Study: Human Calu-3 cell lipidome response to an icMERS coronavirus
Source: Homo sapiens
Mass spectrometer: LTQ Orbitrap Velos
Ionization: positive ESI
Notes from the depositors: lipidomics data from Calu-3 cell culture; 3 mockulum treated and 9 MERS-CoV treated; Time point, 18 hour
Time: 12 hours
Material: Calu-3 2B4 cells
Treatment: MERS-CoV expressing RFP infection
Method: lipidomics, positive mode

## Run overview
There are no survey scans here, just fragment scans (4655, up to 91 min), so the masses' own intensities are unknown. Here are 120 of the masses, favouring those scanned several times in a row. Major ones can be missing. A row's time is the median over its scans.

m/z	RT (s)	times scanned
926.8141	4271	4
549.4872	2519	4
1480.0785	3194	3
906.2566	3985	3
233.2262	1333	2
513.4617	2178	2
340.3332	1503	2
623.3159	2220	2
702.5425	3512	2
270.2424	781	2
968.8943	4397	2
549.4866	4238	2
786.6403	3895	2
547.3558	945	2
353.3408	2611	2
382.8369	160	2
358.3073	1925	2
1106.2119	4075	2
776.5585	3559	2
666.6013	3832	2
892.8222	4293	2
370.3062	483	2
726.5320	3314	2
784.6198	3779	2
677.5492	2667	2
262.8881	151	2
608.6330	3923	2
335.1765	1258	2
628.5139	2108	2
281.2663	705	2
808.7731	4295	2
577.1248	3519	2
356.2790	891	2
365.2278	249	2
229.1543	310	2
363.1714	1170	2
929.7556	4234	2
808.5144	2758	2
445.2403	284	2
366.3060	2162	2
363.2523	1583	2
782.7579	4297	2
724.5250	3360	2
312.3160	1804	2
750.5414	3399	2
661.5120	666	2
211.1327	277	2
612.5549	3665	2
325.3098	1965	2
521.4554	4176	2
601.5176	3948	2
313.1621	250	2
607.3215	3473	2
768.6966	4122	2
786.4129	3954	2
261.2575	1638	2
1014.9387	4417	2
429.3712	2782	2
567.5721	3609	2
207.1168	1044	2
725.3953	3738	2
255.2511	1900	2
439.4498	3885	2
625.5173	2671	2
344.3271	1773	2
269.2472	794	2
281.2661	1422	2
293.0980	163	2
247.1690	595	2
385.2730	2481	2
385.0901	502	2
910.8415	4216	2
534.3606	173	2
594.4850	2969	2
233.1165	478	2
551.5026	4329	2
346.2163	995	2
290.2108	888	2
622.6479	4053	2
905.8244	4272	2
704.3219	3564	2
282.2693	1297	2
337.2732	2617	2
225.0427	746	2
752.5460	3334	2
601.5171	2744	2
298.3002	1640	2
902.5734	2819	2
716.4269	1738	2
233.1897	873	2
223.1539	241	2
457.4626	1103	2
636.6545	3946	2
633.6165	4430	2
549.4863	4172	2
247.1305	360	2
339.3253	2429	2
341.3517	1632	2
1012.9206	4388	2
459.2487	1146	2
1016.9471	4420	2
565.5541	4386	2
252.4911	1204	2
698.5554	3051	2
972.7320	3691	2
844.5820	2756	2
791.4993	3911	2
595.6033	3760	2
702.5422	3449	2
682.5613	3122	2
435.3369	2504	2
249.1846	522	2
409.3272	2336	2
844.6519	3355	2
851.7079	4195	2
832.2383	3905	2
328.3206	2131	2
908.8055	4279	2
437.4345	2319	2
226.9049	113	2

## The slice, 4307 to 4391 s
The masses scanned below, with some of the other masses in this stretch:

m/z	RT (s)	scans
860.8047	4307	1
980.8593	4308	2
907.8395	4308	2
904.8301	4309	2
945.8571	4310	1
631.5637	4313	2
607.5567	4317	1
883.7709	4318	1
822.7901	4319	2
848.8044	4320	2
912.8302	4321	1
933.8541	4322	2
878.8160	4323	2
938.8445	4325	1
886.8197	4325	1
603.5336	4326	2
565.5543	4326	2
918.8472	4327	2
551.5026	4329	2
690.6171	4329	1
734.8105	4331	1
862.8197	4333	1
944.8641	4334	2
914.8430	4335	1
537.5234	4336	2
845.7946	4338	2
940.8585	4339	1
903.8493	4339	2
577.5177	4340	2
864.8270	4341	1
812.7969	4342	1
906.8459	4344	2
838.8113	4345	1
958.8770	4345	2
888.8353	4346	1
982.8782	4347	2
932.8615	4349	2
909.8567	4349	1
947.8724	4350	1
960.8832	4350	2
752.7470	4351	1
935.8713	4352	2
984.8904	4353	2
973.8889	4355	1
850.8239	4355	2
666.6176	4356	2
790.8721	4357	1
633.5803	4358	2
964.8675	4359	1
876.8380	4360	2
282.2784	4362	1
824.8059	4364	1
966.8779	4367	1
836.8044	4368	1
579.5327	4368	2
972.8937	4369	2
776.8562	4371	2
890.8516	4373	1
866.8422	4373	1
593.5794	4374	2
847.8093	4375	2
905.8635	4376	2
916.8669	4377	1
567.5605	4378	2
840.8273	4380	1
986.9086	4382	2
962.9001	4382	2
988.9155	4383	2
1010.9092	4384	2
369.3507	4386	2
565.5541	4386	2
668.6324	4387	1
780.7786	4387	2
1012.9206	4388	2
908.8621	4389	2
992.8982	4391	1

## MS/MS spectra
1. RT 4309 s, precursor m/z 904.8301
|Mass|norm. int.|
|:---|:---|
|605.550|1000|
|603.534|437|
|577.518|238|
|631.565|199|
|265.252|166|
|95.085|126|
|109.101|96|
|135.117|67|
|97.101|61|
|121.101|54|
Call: Lipid: TG 54:2 (C57H106O6, [M+NH4]+).
Annotated peaks:
- 95.085 = C7H11+
- 97.101 = C7H13+
- 109.101 = C8H13+
- 121.101 = C9H13+
- 135.117 = C10H15+
- 265.252 = C18H33O+
- 577.518 = C37H69O4+
- 603.534 = C39H71O4+
- 605.550 = C39H73O4+
- 631.565 = C41H75O4+

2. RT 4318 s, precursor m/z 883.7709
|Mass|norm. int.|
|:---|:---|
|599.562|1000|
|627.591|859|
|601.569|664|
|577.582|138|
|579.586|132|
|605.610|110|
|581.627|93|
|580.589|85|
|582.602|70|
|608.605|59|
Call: C55H104NaO6+; most likely C55H104O6 as [M+Na]+. No structure assigned. Likely class: Glycerolipids. A better scan would help confirm this.
Annotated peaks:
- 579.586 = C42H75+
- 599.562 = C37H75O5+
- 627.591 = C39H79O5+

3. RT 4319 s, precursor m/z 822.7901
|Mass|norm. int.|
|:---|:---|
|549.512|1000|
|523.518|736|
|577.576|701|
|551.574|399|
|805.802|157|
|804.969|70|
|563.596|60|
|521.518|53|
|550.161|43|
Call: Best ion formula, uncertain: C52H104NO5+.

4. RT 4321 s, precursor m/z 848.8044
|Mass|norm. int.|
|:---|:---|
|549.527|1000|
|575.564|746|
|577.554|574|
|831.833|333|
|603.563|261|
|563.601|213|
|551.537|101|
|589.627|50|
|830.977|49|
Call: Best ion formula, uncertain: C54H106NO5+.

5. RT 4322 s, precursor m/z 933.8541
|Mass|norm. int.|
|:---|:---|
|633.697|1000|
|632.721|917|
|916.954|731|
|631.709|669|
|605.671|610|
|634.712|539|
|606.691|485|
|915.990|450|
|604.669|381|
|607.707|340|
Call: Best ion formula, uncertain: C58H113N2O6+. A better scan would help confirm this.

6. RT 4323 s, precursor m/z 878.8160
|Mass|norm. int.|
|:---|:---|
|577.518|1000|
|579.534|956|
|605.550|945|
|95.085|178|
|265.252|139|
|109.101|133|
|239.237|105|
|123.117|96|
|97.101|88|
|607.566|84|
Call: Level 3: TG 52:1 | C55H104O6 | [M+NH4]+.
Annotated peaks:
- 95.085 = C7H11+
- 97.101 = C7H13+
- 109.101 = C8H13+
- 123.117 = C9H15+
- 239.237 = C16H31O+
- 265.252 = C18H33O+
- 577.518 = C37H69O4+
- 579.534 = C37H71O4+
- 605.550 = C39H73O4+
- 607.566 = C39H75O4+

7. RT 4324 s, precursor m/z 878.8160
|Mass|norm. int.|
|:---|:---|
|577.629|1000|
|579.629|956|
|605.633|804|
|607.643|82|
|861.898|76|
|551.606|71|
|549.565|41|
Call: Best ion formula, uncertain: C55H108NO6+.
Annotated peaks:
- 577.629 = C40H81O+

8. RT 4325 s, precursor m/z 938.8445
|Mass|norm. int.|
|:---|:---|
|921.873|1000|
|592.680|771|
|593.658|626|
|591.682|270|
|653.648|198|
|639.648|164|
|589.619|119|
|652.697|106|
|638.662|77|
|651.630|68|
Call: Best ion formula, uncertain: C61H110NO5+. The selected precursor is its M+2 isotope peak.

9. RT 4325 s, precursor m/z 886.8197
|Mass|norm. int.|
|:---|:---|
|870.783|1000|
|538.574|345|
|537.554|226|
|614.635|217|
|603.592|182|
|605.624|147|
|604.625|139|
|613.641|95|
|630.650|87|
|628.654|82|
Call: Best ion formula, uncertain: C57H108NO5+. A better scan would help confirm this.

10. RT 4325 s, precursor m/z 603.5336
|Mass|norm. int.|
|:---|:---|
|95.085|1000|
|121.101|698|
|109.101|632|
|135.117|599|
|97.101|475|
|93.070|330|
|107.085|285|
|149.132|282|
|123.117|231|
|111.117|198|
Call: C39H71O4+; most likely C39H72O5 as [M+H-H2O]+. No structure assigned. Likely class: Glycerolipids.
Annotated peaks:
- 93.070 = C7H9+
- 95.085 = C7H11+
- 97.101 = C7H13+
- 107.085 = C8H11+
- 109.101 = C8H13+
- 111.117 = C8H15+
- 121.101 = C9H13+
- 123.117 = C9H15+
- 135.117 = C10H15+
- 149.132 = C11H17+

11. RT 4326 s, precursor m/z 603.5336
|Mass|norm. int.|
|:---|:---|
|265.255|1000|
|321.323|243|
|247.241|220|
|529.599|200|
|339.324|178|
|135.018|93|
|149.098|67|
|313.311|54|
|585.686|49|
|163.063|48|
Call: Best ion formula, uncertain: C39H71O4+. Some main peaks are unassigned, so the spectrum may be mixed.

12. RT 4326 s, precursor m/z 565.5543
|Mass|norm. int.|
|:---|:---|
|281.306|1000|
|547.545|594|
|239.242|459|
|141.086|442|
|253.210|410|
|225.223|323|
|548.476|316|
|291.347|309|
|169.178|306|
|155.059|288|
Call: Losses from the precursor: H2O to 547.545. Formula: undetermined. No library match.

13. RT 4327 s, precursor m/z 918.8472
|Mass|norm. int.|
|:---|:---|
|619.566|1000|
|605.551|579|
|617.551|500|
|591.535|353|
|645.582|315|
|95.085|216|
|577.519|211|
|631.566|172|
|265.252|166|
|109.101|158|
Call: triacylglycerol; TG 55:2; C58H108O6; [M+NH4]+.
Annotated peaks:
- 95.085 = C7H11+
- 109.101 = C8H13+
- 265.252 = C18H33O+
- 577.519 = C37H69O4+
- 591.535 = C38H71O4+
- 605.551 = C39H73O4+
- 617.551 = C40H73O4+
- 619.566 = C40H75O4+
- 631.566 = C41H75O4+
- 645.582 = C42H77O4+

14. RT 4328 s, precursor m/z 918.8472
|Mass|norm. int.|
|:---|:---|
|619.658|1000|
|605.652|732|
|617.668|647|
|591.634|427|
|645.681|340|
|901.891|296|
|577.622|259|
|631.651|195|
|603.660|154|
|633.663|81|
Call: The ion is C58H112NO6+. A better scan would help confirm this.

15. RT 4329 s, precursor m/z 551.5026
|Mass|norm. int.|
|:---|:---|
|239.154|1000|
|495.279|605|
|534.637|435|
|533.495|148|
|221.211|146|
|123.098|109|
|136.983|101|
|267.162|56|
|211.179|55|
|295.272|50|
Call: The ion is C35H67O4+. A better scan would help confirm this.

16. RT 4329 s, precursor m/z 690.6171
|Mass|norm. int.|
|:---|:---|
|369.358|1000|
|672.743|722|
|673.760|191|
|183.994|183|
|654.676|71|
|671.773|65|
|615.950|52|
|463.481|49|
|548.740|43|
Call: Best ion formula, uncertain: C47H80NO2+.

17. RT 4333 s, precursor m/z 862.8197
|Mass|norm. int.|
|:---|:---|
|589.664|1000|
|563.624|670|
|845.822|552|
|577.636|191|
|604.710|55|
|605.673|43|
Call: Best ion formula, uncertain: C55H108NO5+. A better scan would help confirm this.
Annotated peaks:
- 589.664 = C42H85+

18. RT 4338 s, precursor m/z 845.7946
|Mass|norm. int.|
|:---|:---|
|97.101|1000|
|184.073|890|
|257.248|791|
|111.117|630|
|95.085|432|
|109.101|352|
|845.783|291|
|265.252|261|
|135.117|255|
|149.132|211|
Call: Fragments with one fitting formula: 149.132 C11H17+, 135.117 C10H15+, 111.117 C8H15+, 109.101 C8H13+, 97.101 C7H13+, 95.085 C7H11+. Formula: undetermined. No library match.

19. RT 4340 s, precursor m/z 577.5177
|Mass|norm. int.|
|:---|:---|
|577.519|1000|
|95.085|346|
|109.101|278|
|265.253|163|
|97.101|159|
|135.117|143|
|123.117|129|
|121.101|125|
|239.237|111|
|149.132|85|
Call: The ion is C37H69O4+.
Annotated peaks:
- 95.085 = C7H11+
- 97.101 = C7H13+
- 109.101 = C8H13+
- 121.101 = C9H13+
- 123.117 = C9H15+
- 135.117 = C10H15+
- 149.132 = C11H17+
- 239.237 = C16H31O+
- 265.253 = C18H33O+
- 577.519 = C37H69O4+ precursor

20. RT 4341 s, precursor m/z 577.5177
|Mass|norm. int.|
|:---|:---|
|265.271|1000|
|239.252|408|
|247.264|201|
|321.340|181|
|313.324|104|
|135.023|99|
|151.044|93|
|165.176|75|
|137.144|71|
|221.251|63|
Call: Best ion formula, uncertain: C37H69O4+. Some main peaks are unassigned, so the spectrum may be mixed.

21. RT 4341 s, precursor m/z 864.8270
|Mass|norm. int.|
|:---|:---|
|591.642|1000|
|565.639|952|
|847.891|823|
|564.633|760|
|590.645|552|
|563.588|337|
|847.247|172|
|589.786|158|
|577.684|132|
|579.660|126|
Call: Best ion formula, uncertain: C55H108NO5+. The selected precursor is its M+2 isotope peak.

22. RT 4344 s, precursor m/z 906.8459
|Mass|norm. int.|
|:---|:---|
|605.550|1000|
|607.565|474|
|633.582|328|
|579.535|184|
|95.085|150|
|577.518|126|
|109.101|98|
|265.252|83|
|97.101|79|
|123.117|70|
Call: triacylglycerol; TG 54:1; C57H108O6; [M+NH4]+.
Annotated peaks:
- 95.085 = C7H11+
- 97.101 = C7H13+
- 109.101 = C8H13+
- 123.117 = C9H15+
- 265.252 = C18H33O+
- 577.518 = C37H69O4+
- 579.535 = C37H71O4+
- 605.550 = C39H73O4+
- 607.565 = C39H75O4+
- 633.582 = C41H77O4+

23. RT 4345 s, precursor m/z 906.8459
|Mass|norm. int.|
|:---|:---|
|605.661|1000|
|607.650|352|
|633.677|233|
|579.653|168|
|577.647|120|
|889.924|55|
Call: The ion is C57H112NO6+. A better scan would help confirm this.
Annotated peaks:
- 605.661 = C42H85O+

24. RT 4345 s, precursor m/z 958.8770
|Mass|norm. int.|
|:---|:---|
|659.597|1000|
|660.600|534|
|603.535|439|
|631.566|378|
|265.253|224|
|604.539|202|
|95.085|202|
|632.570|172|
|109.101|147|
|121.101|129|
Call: Level 3: TG 58:3 | C61H112O6 | [M+NH4]+.
Annotated peaks:
- 95.085 = C7H11+
- 109.101 = C8H13+
- 121.101 = C9H13+
- 265.253 = C18H33O+
- 603.535 = C39H71O4+
- 631.566 = C41H75O4+
- 659.597 = C43H79O4+

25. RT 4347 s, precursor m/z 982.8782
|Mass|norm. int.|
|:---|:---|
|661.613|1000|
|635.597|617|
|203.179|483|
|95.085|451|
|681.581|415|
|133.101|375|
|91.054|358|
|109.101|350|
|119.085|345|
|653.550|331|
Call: Lipid: TG 60:5 (C63H112O6, [M+NH4]+).
Annotated peaks:
- 91.054 = C7H7+
- 95.085 = C7H11+
- 109.101 = C8H13+
- 119.085 = C9H11+
- 133.101 = C10H13+
- 203.179 = C15H23+
- 635.597 = C41H79O4+
- 653.550 = C43H73O4+
- 661.613 = C43H81O4+
- 681.581 = C45H77O4+

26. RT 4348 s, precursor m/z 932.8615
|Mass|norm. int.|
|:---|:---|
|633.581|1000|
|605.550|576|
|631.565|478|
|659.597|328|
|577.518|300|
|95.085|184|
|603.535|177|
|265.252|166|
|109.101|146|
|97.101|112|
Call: triacylglycerol; TG 56:2; C59H110O6; [M+NH4]+.
Annotated peaks:
- 95.085 = C7H11+
- 97.101 = C7H13+
- 109.101 = C8H13+
- 265.252 = C18H33O+
- 577.518 = C37H69O4+
- 603.535 = C39H71O4+
- 605.550 = C39H73O4+
- 631.565 = C41H75O4+
- 633.581 = C41H77O4+
- 659.597 = C43H79O4+

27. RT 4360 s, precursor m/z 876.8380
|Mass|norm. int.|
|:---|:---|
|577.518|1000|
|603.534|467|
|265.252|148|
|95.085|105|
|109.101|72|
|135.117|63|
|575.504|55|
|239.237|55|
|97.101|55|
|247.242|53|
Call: Level 4: C56H106O5 | [M+NH4]+.
Annotated peaks:
- 95.085 = C7H11+
- 97.101 = C7H13+
- 109.101 = C8H13+
- 135.117 = C10H15+
- 239.237 = C16H31O+
- 247.242 = C18H31+
- 265.252 = C18H33O+
- 577.518 = C37H69O4+

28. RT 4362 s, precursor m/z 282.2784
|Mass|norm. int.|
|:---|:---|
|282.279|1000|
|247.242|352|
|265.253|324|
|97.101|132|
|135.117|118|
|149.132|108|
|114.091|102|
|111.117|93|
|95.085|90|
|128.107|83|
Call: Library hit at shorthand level: FA 18:1 amide | C18H35NO | [M+H]+. (fatty acid amide).
Annotated peaks:
- 95.085 = C7H11+ loss of C11H25NO
- 97.101 = C7H13+ loss of C11H23NO
- 111.117 = C8H15+ loss of C10H21NO
- 114.091 = C6H12NO+ loss of C12H24
- 128.107 = C7H14NO+ loss of C11H22
- 135.117 = C10H15+
- 149.132 = C11H17+
- 247.242 = C18H31+ loss of H2O + NH3
- 265.253 = C18H33O+ loss of NH3
- 282.279 = C18H36NO+ precursor

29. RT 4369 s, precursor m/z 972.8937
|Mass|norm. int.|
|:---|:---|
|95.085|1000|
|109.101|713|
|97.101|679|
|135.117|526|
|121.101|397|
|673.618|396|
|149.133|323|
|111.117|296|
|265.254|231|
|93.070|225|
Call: C62H118NO6+; most likely C62H114O6 as [M+NH4]+. No structure assigned. Likely class: Glycerolipids.
Annotated peaks:
- 93.070 = C7H9+
- 95.085 = C7H11+
- 97.101 = C7H13+
- 109.101 = C8H13+
- 111.117 = C8H15+
- 121.101 = C9H13+
- 135.117 = C10H15+
- 149.133 = C11H17+

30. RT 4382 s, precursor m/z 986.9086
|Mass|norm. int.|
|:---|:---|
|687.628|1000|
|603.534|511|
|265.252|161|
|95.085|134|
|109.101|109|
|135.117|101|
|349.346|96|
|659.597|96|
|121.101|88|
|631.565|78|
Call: Level 3: TG 60:3 | C63H116O6 | [M+NH4]+.
Annotated peaks:
- 95.085 = C7H11+
- 109.101 = C8H13+
- 121.101 = C9H13+
- 135.117 = C10H15+
- 265.252 = C18H33O+
- 349.346 = C24H45O+
- 603.534 = C39H71O4+
- 631.565 = C41H75O4+
- 659.597 = C43H79O4+
- 687.628 = C45H83O4+

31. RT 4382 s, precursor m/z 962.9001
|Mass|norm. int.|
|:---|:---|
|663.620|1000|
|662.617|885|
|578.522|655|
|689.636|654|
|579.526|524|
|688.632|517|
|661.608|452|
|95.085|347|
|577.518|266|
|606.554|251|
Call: Best ion formula, uncertain: C61H118NO6+. The selected precursor is its M+2 isotope peak.

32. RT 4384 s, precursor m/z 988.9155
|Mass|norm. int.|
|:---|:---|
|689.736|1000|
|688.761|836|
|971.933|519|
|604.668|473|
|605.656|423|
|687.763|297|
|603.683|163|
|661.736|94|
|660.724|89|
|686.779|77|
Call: Best ion formula, uncertain: C63H120NO6+. The selected precursor is its M+2 isotope peak.

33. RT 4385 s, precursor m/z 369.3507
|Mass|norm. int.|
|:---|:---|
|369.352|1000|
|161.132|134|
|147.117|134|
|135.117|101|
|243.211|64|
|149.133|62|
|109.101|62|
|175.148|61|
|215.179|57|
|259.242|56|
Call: The ion is C27H45+. Likely class: Steroids and steroid derivatives.
Annotated peaks:
- 109.101 = C8H13+
- 135.117 = C10H15+
- 147.117 = C11H15+
- 149.133 = C11H17+
- 161.132 = C12H17+
- 175.148 = C13H19+ loss of C14H26
- 215.179 = C16H23+ loss of C11H22
- 243.211 = C18H27+ loss of C9H18
- 259.242 = C19H31+ loss of C8H14
- 369.352 = C27H45+ precursor

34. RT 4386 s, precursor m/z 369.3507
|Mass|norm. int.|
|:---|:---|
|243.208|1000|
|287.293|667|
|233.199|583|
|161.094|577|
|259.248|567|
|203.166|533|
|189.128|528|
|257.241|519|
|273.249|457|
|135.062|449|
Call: The ion is C27H45+. A better scan would help confirm this. Some main peaks are unassigned, so the spectrum may be mixed.

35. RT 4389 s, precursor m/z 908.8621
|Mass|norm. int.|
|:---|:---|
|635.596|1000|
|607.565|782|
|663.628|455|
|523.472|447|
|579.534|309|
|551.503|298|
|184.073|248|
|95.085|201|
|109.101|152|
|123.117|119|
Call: Level 3: TG 54:0 | C57H110O6 | [M+NH4]+.
Annotated peaks:
- 95.085 = C7H11+
- 109.101 = C8H13+
- 123.117 = C9H15+
- 523.472 = C33H63O4+
- 551.503 = C35H67O4+
- 579.534 = C37H71O4+
- 607.565 = C39H75O4+
- 635.596 = C41H79O4+
- 663.628 = C43H83O4+

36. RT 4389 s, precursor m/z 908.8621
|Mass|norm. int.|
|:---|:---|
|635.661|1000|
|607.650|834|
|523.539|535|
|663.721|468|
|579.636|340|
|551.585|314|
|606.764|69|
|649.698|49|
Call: Best ion formula, uncertain: C57H114NO6+.

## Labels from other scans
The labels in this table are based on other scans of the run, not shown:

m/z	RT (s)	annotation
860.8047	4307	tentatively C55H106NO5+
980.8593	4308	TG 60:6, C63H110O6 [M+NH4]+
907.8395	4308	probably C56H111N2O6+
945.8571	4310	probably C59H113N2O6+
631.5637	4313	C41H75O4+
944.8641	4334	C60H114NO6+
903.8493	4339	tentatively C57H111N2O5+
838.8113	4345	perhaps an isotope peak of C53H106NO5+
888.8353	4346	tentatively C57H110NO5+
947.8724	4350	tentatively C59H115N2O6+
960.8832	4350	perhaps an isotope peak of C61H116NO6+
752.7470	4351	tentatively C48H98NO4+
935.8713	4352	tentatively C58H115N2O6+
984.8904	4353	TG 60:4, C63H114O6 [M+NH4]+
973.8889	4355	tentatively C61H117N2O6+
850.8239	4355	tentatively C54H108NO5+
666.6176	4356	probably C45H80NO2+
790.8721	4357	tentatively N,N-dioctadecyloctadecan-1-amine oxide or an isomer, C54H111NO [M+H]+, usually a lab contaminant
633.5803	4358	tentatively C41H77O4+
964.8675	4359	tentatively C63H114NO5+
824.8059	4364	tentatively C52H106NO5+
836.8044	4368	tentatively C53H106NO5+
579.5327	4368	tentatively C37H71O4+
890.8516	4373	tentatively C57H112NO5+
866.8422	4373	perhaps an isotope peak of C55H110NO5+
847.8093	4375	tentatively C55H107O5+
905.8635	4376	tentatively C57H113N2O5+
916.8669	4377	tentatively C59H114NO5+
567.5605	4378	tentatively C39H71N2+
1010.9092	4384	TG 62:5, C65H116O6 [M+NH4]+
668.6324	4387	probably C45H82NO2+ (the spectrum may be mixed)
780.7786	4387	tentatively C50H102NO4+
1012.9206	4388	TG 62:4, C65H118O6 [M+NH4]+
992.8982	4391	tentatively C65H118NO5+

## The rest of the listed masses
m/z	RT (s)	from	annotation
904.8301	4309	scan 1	TG 54:2, C57H106O6 [M+NH4]+
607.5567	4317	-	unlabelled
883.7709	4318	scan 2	probably C55H104O6 [M+Na]+
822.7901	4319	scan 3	tentatively C52H104NO5+
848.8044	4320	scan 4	tentatively C54H106NO5+
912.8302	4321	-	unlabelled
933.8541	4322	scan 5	tentatively C58H113N2O6+
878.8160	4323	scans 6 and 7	TG 52:1, C55H104O6 [M+NH4]+
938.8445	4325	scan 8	perhaps an isotope peak of C61H110NO5+
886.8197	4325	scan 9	tentatively C57H108NO5+
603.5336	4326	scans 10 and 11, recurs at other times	probably C39H72O5 [M+H-H2O]+ (perhaps background, or a peak's tail)
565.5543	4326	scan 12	unlabelled
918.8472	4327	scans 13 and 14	TG 55:2, C58H108O6 [M+NH4]+
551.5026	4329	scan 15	probably C35H67O4+
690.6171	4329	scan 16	tentatively C47H80NO2+
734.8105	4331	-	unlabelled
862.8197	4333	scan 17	tentatively C55H108NO5+
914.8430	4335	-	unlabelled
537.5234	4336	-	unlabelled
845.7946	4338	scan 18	unlabelled
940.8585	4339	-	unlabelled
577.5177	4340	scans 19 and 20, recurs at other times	C37H69O4+ (perhaps background, or a peak's tail)
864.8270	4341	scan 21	perhaps an isotope peak of C55H108NO5+
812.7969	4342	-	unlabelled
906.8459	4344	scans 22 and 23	TG 54:1, C57H108O6 [M+NH4]+
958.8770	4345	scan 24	TG 58:3, C61H112O6 [M+NH4]+
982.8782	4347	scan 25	TG 60:5, C63H112O6 [M+NH4]+
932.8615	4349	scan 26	TG 56:2, C59H110O6 [M+NH4]+
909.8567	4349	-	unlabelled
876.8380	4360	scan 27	probably C56H106O5 [M+NH4]+
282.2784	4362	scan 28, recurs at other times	putatively FA 18:1 amide, C18H35NO [M+H]+, usually a lab contaminant (perhaps background, or a peak's tail)
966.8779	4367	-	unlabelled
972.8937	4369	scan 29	probably C62H114O6 [M+NH4]+
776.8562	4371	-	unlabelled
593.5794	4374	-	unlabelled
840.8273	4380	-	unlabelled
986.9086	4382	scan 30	TG 60:3, C63H116O6 [M+NH4]+
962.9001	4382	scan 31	perhaps an isotope peak of C61H118NO6+
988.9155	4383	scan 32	perhaps an isotope peak of C63H120NO6+
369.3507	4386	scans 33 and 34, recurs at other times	C27H45+ (perhaps background, or a peak's tail)
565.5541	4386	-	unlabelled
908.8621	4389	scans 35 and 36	TG 54:0, C57H110O6 [M+NH4]+